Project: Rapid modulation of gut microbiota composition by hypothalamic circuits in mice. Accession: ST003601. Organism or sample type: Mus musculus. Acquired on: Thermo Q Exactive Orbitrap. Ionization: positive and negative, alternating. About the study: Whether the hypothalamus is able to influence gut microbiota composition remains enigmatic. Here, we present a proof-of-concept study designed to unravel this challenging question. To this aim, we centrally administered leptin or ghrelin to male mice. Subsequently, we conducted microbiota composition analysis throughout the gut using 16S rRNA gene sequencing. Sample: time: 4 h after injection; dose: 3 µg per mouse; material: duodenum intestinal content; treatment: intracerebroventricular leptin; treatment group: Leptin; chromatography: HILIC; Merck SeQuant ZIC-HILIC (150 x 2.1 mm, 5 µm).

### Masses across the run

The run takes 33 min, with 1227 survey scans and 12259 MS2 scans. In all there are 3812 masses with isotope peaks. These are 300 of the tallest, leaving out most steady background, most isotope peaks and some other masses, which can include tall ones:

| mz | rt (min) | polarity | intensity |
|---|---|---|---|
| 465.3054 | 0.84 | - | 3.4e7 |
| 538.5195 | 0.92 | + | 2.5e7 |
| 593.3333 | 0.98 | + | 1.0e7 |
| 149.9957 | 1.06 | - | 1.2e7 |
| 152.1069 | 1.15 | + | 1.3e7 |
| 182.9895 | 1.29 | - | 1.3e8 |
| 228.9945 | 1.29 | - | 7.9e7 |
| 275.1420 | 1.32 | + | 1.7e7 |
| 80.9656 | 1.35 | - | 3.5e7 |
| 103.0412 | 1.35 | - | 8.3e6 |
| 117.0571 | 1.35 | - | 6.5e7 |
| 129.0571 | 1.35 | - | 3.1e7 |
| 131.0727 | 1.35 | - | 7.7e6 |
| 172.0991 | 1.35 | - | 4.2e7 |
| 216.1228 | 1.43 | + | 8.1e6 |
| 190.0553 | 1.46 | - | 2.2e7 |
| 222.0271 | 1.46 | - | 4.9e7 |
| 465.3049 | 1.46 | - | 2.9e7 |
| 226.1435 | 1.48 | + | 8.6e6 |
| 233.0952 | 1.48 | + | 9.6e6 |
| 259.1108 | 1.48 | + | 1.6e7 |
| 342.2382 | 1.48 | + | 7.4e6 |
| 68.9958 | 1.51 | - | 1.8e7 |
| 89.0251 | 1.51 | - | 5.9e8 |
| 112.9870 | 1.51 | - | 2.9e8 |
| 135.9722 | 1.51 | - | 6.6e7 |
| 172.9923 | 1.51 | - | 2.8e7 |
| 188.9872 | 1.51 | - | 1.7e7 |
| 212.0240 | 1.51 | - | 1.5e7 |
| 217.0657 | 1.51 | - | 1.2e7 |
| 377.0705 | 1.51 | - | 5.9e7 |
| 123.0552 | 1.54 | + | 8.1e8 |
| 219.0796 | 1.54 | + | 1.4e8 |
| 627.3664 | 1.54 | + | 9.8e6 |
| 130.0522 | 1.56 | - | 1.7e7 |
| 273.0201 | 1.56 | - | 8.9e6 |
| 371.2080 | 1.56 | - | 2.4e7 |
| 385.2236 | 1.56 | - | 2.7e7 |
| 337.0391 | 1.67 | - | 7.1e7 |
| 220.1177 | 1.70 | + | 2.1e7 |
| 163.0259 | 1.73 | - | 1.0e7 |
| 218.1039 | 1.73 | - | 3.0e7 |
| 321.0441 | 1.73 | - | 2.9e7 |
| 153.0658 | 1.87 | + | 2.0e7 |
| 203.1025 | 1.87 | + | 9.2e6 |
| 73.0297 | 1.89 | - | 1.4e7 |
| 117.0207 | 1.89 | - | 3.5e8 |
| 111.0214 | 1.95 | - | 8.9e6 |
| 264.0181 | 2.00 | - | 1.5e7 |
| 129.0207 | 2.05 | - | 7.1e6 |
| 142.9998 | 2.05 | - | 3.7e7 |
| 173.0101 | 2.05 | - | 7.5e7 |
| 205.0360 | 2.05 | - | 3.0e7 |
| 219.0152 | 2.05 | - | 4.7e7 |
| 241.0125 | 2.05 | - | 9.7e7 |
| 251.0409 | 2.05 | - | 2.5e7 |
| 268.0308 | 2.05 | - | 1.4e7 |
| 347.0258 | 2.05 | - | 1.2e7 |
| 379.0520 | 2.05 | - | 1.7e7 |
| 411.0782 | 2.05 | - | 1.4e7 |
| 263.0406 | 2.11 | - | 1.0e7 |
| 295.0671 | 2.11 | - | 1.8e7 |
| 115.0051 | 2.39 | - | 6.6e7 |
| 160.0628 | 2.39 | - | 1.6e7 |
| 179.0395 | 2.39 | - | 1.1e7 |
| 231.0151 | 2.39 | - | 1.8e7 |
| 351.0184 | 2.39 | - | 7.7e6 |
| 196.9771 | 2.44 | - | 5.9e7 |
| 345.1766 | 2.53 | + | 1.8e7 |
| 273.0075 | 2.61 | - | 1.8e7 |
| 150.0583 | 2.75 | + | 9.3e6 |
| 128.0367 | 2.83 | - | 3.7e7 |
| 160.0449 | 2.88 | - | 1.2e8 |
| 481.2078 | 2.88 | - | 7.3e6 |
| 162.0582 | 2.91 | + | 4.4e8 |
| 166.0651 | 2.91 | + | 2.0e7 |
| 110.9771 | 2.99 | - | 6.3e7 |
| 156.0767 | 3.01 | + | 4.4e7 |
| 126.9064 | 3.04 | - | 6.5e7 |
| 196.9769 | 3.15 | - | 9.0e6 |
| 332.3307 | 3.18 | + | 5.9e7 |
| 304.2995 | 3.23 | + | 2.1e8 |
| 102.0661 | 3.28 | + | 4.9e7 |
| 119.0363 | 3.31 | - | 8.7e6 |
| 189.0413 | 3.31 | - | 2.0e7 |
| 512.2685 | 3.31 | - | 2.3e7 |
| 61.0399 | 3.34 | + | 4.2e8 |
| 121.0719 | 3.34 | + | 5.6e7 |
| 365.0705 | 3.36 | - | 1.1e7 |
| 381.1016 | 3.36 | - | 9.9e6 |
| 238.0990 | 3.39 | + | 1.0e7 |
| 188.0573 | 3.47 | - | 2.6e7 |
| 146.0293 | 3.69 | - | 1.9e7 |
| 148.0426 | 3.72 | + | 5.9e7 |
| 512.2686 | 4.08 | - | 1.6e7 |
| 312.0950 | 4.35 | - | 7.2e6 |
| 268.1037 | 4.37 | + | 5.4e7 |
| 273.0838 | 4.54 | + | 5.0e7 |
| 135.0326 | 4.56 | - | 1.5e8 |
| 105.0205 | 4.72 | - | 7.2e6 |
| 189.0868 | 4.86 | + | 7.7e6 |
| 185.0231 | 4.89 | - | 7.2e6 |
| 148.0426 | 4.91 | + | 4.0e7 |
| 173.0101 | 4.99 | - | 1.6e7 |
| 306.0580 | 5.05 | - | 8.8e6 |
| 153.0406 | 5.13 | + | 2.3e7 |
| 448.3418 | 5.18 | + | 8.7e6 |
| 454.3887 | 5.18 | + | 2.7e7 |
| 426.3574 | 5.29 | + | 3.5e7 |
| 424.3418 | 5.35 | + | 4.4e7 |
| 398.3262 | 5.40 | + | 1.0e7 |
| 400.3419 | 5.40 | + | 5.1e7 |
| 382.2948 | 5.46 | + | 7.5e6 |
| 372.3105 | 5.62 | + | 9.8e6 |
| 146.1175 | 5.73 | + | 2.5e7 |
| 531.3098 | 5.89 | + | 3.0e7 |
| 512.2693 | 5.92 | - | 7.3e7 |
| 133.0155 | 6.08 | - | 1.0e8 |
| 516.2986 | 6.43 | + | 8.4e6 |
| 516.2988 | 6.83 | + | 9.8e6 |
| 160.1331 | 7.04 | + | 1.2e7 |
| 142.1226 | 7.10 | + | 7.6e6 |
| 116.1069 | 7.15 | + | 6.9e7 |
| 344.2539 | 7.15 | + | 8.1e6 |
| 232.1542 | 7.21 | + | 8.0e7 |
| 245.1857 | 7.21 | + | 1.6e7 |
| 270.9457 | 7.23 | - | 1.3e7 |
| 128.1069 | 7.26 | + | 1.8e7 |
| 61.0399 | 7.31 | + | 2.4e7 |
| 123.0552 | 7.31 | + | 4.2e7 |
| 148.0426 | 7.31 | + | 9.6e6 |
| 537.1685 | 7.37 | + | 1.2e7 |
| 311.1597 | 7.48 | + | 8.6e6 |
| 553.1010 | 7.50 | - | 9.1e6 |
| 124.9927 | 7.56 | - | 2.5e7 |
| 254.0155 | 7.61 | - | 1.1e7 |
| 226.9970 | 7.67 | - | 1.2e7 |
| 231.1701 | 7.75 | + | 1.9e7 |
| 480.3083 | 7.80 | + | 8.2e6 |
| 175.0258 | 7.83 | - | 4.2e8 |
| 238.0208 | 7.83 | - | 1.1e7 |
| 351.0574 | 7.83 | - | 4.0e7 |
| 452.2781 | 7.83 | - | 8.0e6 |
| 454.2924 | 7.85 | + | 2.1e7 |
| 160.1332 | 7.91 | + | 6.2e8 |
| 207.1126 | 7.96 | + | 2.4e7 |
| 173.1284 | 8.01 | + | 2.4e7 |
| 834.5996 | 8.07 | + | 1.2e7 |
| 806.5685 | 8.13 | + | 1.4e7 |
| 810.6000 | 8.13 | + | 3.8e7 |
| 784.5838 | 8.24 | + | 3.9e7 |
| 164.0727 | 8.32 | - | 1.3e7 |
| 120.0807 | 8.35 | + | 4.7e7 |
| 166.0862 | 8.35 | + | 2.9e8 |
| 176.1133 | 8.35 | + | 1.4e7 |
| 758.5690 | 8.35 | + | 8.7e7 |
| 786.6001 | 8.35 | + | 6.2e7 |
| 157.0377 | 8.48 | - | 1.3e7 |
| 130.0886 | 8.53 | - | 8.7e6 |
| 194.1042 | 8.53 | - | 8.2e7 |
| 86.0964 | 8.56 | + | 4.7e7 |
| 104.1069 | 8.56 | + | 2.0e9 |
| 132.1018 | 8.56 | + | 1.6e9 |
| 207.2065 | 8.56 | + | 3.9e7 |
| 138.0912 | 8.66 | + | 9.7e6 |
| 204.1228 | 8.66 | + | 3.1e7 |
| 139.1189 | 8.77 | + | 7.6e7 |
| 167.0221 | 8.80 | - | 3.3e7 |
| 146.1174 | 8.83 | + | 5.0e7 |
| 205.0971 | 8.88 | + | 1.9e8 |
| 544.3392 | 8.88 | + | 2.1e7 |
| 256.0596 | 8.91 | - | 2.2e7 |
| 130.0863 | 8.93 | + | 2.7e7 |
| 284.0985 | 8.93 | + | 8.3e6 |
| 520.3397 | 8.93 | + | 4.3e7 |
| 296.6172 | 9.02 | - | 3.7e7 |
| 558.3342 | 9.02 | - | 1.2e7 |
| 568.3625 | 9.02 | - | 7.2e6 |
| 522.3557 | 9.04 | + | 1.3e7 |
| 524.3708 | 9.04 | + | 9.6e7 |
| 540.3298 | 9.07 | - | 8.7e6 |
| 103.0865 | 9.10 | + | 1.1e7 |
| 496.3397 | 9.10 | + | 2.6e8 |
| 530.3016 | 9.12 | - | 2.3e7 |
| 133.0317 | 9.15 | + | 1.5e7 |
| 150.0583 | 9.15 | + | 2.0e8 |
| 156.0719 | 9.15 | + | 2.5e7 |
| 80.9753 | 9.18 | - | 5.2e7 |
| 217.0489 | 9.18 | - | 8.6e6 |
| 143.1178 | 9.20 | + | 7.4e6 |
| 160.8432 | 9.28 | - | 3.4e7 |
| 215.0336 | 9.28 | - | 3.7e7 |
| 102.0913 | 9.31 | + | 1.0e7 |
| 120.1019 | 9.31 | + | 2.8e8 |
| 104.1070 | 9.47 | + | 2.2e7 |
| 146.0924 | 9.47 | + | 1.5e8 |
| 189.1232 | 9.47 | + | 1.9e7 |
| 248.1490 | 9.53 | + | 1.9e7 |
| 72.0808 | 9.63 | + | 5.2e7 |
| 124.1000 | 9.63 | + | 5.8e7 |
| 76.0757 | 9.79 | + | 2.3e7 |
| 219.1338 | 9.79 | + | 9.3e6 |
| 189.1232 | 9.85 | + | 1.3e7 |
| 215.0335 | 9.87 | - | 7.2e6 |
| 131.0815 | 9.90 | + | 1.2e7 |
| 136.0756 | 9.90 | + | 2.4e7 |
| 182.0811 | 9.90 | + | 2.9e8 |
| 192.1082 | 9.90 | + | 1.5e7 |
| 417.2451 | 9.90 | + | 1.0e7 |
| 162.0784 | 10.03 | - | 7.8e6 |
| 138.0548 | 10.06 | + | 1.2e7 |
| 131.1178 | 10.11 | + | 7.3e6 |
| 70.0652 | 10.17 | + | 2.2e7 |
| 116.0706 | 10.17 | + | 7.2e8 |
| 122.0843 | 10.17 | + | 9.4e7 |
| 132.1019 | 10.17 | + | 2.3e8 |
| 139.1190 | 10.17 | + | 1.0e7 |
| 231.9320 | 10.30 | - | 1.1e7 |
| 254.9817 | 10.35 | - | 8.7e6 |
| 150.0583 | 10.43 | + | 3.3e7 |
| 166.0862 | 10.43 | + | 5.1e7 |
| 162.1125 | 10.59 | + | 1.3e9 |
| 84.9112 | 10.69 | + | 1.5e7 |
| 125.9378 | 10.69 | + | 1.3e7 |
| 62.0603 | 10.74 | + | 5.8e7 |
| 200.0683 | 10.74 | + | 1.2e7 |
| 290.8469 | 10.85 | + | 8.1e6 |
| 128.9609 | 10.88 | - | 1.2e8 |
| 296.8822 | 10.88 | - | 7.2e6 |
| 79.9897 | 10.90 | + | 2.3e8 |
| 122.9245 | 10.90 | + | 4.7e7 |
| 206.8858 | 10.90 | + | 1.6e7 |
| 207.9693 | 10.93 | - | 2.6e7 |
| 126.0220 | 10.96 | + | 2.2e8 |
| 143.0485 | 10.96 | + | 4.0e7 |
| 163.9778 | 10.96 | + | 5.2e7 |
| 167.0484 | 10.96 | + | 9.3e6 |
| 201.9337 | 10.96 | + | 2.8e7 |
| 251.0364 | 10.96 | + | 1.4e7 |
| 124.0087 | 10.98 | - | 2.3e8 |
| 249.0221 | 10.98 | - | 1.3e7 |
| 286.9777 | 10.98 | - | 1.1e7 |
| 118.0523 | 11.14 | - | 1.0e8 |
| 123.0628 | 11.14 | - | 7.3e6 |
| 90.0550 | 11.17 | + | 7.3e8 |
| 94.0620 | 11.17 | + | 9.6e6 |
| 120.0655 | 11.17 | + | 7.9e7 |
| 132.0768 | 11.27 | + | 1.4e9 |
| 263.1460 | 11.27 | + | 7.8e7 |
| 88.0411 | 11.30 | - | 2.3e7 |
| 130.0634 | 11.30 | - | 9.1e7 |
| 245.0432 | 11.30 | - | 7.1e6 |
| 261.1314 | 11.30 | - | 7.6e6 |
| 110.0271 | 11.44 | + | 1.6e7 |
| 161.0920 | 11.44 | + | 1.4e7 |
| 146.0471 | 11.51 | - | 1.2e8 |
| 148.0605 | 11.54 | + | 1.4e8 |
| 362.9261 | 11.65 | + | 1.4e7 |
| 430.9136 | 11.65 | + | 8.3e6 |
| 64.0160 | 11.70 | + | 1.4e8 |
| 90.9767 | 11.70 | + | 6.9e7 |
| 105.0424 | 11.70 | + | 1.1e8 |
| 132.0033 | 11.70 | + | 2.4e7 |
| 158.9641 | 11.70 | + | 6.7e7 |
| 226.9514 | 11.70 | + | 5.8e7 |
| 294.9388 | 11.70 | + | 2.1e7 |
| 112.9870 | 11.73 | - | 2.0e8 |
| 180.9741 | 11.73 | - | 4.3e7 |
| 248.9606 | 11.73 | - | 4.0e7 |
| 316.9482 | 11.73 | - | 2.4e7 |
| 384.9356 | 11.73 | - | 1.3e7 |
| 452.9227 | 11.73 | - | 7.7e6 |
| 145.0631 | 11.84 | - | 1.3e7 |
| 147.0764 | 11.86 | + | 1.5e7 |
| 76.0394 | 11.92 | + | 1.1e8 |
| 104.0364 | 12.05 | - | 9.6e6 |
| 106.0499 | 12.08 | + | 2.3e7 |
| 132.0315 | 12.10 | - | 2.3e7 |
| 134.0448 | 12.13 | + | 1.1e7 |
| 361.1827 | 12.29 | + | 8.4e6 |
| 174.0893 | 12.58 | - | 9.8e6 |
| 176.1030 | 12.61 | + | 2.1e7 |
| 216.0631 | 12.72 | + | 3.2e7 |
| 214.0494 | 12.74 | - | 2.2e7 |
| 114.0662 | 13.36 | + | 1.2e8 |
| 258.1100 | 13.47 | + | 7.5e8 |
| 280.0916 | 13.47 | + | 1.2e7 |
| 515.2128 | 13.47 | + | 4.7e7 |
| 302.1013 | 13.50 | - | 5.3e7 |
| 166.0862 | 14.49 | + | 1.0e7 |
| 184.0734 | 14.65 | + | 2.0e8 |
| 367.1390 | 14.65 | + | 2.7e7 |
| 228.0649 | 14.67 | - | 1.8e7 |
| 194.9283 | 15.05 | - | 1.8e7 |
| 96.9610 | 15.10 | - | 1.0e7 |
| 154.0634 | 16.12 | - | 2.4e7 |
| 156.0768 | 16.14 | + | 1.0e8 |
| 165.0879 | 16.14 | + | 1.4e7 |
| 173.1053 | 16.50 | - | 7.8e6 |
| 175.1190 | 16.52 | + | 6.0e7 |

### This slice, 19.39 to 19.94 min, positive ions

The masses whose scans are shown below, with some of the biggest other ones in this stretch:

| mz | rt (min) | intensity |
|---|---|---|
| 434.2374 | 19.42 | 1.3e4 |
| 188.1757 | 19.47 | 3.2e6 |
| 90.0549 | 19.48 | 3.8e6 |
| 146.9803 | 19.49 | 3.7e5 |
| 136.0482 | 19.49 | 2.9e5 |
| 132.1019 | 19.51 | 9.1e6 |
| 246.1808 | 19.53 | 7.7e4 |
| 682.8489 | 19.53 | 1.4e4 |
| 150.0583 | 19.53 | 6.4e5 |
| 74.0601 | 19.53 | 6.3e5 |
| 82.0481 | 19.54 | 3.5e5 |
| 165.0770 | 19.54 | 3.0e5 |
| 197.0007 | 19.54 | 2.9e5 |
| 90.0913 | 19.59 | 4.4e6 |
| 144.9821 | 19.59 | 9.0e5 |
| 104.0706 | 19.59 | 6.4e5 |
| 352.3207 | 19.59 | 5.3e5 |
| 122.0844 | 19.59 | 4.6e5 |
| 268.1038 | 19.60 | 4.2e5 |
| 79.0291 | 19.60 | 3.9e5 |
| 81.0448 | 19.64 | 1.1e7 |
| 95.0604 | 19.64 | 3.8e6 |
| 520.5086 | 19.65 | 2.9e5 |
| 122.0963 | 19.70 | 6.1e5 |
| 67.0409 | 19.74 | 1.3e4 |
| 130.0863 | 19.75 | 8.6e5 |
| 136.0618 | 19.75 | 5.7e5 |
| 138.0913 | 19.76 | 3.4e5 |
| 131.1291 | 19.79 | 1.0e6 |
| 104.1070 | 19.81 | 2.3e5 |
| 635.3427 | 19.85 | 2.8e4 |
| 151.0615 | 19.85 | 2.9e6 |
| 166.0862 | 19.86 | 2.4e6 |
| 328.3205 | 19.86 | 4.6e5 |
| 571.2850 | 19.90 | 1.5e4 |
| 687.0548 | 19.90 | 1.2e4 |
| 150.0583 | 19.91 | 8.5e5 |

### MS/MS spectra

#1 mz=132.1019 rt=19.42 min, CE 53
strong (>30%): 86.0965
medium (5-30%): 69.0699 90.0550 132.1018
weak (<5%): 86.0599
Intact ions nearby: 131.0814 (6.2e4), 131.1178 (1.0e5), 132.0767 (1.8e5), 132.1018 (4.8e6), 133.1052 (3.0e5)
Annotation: Mass differences fit CH2O2 to 86.0965. Fragments: 90.0550 C3H8NO2+, 86.0965 C5H12N+, 86.0599 C4H8NO+, 69.0699 C5H9+. [M+H]+ of C6H13NO2; a weak lead is Isoleucine, CCC(C)C(N)C(=O)O or something close to it. Confidence 0.53. Likely class: Carboxylic acids and derivatives.
Candidates for C6H13NO2 [M+H]+, with the chance of each:
- Isoleucine, CCC(C)C(N)C(=O)O, p=0.34
- Leucine, CC(C)CC(N)C(=O)O, p=0.09
- Norleucine, CCCCC(N)C(=O)O, p=0.03
- other, p=0.54

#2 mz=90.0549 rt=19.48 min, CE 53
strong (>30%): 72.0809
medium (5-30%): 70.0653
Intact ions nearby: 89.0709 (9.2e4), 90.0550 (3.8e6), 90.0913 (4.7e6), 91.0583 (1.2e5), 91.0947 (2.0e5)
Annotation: The ion is C3H8NO2+. Some main peaks are unassigned, so the spectrum may be mixed. The spectrum may be mixed.

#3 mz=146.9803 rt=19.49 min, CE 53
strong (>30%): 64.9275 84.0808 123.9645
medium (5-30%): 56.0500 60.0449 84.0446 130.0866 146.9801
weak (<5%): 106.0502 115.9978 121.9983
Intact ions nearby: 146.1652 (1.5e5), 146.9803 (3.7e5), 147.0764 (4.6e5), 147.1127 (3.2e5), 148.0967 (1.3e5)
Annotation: Reads as inorganic or metal-containing ion. Confidence 0.80. The spectrum may be mixed.

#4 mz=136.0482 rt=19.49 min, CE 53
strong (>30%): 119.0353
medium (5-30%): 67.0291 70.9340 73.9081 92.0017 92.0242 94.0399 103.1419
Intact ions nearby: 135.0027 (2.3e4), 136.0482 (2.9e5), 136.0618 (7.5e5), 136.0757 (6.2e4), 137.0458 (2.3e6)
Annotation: The ion is C4H7N3NaO+. This ion alone may not settle the call. The spectrum may be mixed.

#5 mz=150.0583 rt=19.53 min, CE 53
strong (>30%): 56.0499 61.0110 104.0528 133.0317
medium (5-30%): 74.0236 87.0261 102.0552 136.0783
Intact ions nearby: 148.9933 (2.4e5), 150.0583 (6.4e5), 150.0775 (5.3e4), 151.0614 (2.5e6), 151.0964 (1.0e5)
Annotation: C5H11NO2S, seen as [M+H]+. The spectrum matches Methionine, CSCCC(N)C(=O)O (MSI level 2). (Organic acids and derivatives > Carboxylic acids and derivatives)

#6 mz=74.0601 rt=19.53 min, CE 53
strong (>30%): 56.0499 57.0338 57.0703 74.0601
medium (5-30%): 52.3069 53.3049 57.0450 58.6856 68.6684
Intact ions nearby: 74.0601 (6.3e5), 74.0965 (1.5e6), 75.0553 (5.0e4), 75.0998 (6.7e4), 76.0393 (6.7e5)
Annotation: Mass differences fit NH3 to 57.0338, H2O to 56.0499. Assigned ions: 57.0338 C3H5O+, 56.0499 C3H6N+. Likely formula C3H7NO ([M+H]+, ion C3H8NO+). Confidence 0.91. The spectrum may be mixed.
Candidates for C3H7NO [M+H]+, with the chance of each:
- Aminoacetone, CC(=O)CN, p=0.42
- Acetone oxime, CC(C)=NO, p=0.06
- N-Methylacetamide, CNC(C)=O, p=0.03
- 3-Aminopropanal, NCCC=O, p=0.03
- other, p=0.46

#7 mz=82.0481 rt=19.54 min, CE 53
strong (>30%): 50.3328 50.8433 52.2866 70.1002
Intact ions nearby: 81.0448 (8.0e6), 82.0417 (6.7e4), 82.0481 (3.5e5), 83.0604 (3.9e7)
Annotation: The ion is C4H5N2+. The selected precursor is its M+1 isotope peak.

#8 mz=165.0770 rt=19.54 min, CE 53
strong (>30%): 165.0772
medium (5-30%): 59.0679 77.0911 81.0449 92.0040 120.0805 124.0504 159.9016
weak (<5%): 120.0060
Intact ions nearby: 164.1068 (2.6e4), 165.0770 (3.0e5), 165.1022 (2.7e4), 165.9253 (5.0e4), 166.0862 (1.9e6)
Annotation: The ion is C7H9N4O+. A better scan would help confirm this.

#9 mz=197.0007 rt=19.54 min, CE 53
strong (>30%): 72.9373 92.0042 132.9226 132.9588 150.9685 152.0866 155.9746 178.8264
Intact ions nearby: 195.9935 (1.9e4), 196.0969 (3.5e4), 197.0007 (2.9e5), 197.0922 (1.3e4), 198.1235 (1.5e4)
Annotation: Reads as inorganic or metal-containing ion. Confidence 0.65.

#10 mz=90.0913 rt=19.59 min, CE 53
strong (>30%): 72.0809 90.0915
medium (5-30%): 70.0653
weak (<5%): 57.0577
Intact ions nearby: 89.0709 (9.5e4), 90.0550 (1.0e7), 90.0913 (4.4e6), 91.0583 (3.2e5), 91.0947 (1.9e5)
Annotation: Mass differences fit H2O to 72.0809. Likely Dimethylethanolamine, CN(C)CCO (C4H11NO, [M+H]+). Confidence 0.77. Likely class: Organonitrogen compounds. The spectrum may be mixed.
Candidates for C4H11NO [M+H]+, with the chance of each:
- Dimethylethanolamine, CN(C)CCO, p=0.77
- other, p=0.23

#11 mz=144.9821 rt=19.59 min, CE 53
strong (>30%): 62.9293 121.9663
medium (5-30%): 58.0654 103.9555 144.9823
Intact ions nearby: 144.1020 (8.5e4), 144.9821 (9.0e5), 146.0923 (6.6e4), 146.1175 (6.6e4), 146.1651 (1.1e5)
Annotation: Reads as inorganic or metal-containing ion. Confidence 0.80.

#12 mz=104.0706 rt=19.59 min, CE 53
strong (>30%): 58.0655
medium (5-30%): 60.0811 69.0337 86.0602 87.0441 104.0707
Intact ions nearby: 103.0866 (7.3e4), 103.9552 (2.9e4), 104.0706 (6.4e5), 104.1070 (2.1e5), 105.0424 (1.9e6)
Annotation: Likely formula C4H9NO2 ([M+H]+, ion C4H10NO2+). Confidence 0.88.

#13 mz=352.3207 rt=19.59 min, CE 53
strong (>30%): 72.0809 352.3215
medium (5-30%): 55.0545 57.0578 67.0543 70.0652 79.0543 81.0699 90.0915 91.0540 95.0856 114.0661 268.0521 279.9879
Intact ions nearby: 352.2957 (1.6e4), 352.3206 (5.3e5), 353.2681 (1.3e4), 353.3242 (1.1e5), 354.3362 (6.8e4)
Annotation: [M+H]+ of C22H41NO2; a weak lead is 2-(dimethylamino)ethyl (9Z,12Z)-octadeca-9,12-dienoate, CCCCCC=CCC=CCCCCCCCC(=O)OCCN(C)C or something close to it. Confidence 0.55. Likely class: Fatty Acyls.

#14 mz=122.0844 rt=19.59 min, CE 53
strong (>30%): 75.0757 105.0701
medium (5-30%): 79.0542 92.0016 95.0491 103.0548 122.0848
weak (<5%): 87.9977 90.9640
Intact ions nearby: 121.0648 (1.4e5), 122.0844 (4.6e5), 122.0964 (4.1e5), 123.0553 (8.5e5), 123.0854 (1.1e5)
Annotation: Small ions: 79.0542 C6H7+. The spectrum may be mixed.

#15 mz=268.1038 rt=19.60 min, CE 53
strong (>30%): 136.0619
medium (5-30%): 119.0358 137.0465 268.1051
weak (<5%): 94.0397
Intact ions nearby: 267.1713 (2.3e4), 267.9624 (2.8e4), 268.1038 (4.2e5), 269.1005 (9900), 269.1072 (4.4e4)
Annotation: Mass differences fit C5H8O4 to 136.0619. Likely Adenosine, Nc1ncnc2c1ncn2C1OC(CO)C(O)C1O (C10H13N5O4, [M+H]+). Confidence 0.84. Likely class: Purine nucleosides.
Candidates for C10H13N5O4 [M+H]+, with the chance of each:
- Adenosine, Nc1ncnc2c1ncn2C1OC(CO)C(O)C1O, p=0.84
- other, p=0.16

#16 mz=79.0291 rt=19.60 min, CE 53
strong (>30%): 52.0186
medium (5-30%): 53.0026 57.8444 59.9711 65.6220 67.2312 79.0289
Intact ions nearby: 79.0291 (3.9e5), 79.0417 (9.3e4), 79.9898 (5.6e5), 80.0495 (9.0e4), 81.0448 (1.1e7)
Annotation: Mass differences fit HCN to 52.0186. Likely formula C4H2N2 ([M+H]+, ion C4H3N2+). Confidence 0.80.
Candidates for C4H2N2 [M+H]+, with the chance of each:
- fumaronitrile, N#CC=CC#N, p=0.13
- 2,6-diazabicyclo[2.2.0]hexa-1(6),2,4-triene, c1nc2ncc1-2, p=0.03
- other, p=0.84

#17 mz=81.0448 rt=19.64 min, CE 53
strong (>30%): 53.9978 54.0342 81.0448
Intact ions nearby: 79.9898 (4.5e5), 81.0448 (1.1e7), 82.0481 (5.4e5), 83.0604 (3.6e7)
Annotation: The ion is C4H5N2+. Possibly formed in the source. Confidence 0.99.

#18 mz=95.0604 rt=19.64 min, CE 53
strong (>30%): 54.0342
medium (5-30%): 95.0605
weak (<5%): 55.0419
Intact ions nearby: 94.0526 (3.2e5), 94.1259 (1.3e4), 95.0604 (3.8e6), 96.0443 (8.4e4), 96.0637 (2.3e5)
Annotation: The ion is C5H7N2+. Confidence 1.00.

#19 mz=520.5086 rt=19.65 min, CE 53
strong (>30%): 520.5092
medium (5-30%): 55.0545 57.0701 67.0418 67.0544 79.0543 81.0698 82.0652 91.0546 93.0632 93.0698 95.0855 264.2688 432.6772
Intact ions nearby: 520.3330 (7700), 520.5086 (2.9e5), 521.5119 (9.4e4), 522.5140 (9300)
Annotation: Assigned product ions: 264.2688 C18H34N+, 79.0543 C6H7+, 67.0544 C5H7+, 55.0545 C4H7+. The fragments point to ceramide: Cer 18:1;O2/16:0, C34H67NO3, [M+H-H2O]+.

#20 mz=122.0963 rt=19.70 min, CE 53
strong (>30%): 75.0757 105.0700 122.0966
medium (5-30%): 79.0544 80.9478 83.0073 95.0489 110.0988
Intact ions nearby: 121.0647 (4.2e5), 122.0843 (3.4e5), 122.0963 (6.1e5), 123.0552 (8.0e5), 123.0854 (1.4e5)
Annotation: The ion is C8H12N+. Confidence 1.00.

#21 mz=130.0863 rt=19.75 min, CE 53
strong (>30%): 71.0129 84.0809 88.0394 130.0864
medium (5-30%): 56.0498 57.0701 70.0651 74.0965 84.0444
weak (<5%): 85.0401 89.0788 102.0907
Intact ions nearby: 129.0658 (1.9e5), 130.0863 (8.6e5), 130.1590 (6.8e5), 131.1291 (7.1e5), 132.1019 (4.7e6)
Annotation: Fragments: 88.0394 C3H6NO2+, 84.0809 C5H10N+. Likely formula C6H11NO2 ([M+H]+, ion C6H12NO2+). Confidence 0.99. Likely class: Carboxylic acids and derivatives.
Candidates for C6H11NO2 [M+H]+, with the chance of each:
- Pipecolic acid, O=C(O)C1CCCCN1, p=0.34
- 2-iminohexanoic acid, CCCCC(=N)C(=O)O, p=0.04
- other, p=0.62

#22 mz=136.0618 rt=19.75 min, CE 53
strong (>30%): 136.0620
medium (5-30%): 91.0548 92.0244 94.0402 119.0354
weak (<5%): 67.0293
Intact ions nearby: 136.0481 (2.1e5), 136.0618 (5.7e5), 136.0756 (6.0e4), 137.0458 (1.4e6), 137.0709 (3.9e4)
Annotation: The ion is C5H6N5+. Confidence 1.00. Likely class: Imidazopyrimidines.

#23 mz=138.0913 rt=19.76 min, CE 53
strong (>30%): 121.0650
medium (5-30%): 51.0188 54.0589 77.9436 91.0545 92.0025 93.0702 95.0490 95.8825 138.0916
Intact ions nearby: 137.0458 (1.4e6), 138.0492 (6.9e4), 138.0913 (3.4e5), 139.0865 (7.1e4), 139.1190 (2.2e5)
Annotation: The ion is C8H12NO+. Confidence 1.00.

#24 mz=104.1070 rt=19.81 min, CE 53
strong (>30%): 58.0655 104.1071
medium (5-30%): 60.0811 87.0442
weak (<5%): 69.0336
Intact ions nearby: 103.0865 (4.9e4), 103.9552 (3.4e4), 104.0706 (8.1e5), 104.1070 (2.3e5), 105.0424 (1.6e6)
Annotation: Assigned product ions: 60.0811 C3H10N+, 58.0655 C3H8N+. The ion is C5H14NO+. Confidence 1.00. Likely class: Organonitrogen compounds.

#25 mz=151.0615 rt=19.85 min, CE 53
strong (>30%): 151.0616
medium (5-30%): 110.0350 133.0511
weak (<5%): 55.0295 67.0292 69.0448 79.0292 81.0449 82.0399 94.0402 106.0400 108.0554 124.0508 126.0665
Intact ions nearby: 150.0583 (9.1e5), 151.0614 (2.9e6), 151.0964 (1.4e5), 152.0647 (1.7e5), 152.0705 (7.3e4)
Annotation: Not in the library, but it fragments like Hypoxanthine (O=c1[nH]cnc2[nH]cnc12) offset by +14.0157 = +CH2. Likely C6H6N4O, observed as [M+H]+. The scaffold is a hypothesis.

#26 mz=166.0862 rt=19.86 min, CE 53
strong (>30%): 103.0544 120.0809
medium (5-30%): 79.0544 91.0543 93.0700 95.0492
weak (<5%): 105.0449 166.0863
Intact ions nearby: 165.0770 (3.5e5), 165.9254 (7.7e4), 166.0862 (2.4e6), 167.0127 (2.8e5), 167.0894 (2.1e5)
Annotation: Phenylalanine, C9H11NO2, [M+H]+, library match (level 2). SMILES c1ccc(CC(N)C(=O)O)cc1

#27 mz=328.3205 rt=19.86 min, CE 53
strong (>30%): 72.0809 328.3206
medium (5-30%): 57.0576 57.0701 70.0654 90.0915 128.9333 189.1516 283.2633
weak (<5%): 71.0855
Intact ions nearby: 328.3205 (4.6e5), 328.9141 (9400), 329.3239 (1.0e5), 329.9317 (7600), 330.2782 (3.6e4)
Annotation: Fragment formulas: 283.2633 C18H35O2+, 90.0915 C4H12NO+, 72.0809 C4H10N+. Likely formula C20H41NO2 ([M+H]+, ion C20H42NO2+). Confidence 0.97. Likely class: Fatty Acyls.
Candidates for C20H41NO2 [M+H]+, with the chance of each:
- 2-(dimethylamino)ethyl hexadecanoate, CCCCCCCCCCCCCCCC(=O)OCCN(C)C, p=0.16
- 1-(dimethylamino)ethyl hexadecanoate, CCCCCCCCCCCCCCCC(=O)OC(C)N(C)C, p=0.09
- other, p=0.75

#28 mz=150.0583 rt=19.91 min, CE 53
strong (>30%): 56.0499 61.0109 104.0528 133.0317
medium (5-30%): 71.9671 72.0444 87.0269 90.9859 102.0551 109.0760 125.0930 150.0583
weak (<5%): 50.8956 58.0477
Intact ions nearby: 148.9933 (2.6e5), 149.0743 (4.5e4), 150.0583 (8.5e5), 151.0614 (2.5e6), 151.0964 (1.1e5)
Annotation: Fragments: 61.0109 C2H5S+, 56.0499 C3H6N+. Neutral formula C5H11NO2S ([M+H]+); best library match Methionine, SMILES C(CSC)C(N)C(=O)O.

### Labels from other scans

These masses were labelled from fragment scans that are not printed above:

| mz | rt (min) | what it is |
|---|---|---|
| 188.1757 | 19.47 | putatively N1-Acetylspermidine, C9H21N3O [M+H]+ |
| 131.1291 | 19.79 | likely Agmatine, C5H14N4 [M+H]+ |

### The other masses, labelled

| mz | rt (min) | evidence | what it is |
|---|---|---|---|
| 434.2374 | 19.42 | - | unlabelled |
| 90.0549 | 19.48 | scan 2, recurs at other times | probably C3H8NO2+ (the spectrum may be mixed) (perhaps background, or a peak's tail) |
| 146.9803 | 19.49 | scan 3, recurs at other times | probably an inorganic or metal-containing ion (perhaps background, or a peak's tail) |
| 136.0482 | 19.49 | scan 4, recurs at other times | probably C4H7N3NaO+ (the spectrum may be mixed) (perhaps background, or a peak's tail) |
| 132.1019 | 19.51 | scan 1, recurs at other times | tentatively Isoleucine or an isomer, C6H13NO2 [M+H]+ (perhaps background, or a peak's tail) |
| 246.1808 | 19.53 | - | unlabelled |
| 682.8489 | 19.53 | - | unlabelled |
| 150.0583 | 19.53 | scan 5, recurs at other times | putatively Methionine, C5H11NO2S [M+H]+ (perhaps background, or a peak's tail) |
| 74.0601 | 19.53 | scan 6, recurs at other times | probably C3H7NO [M+H]+ (the spectrum may be mixed) (perhaps background, or a peak's tail) |
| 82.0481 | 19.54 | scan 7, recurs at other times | perhaps an isotope peak of C4H5N2+ (perhaps background, or a peak's tail) |
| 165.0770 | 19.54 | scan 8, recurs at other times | probably C7H9N4O+ (perhaps background, or a peak's tail) |
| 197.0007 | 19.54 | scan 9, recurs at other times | probably an inorganic or metal-containing ion (perhaps background, or a peak's tail) |
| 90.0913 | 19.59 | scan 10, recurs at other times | likely Dimethylethanolamine, C4H11NO [M+H]+ (the spectrum may be mixed) (perhaps background, or a peak's tail) |
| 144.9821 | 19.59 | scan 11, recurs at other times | probably an inorganic or metal-containing ion (perhaps background, or a peak's tail) |
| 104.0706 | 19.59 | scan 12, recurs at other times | probably C4H9NO2 [M+H]+ (perhaps background, or a peak's tail) |
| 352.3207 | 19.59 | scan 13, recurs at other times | tentatively 2-(dimethylamino)ethyl (9Z,12Z)-octadeca-9,12-dienoate or an isomer, C22H41NO2 [M+H]+ (perhaps background, or a peak's tail) |
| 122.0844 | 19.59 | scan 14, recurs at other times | unlabelled (perhaps background, or a peak's tail) |
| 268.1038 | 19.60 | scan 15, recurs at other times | likely Adenosine, C10H13N5O4 [M+H]+ (perhaps background, or a peak's tail) |
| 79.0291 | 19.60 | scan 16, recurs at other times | probably C4H2N2 [M+H]+ (perhaps background, or a peak's tail) |
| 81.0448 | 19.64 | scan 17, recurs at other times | C4H5N2+ (perhaps background, or a peak's tail) |
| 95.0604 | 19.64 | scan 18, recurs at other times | C5H7N2+ (perhaps background, or a peak's tail) |
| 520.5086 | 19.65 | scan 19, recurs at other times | Cer 18:1;O2/16:0, C34H67NO3 [M+H-H2O]+ (perhaps background, or a peak's tail) |
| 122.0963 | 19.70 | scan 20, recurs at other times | C8H12N+ (perhaps background, or a peak's tail) |
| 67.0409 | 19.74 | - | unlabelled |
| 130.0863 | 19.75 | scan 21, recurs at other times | probably C6H11NO2 [M+H]+ (perhaps background, or a peak's tail) |
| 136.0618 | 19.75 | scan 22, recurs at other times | C5H6N5+ (perhaps background, or a peak's tail) |
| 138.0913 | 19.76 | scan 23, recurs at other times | C8H12NO+ (perhaps background, or a peak's tail) |
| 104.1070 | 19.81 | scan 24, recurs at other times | C5H14NO+ (perhaps background, or a peak's tail) |
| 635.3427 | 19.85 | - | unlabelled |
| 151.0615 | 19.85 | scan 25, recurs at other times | probably C6H6N4O [M+H]+ (perhaps background, or a peak's tail) |
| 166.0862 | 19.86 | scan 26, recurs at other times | putatively Phenylalanine, C9H11NO2 [M+H]+ (perhaps background, or a peak's tail) |
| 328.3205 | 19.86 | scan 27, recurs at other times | probably C20H41NO2 [M+H]+ (perhaps background, or a peak's tail) |
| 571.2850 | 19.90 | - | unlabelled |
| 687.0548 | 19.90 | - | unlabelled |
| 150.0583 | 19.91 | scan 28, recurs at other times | putatively Methionine, C5H11NO2S [M+H]+ (perhaps background, or a peak's tail) |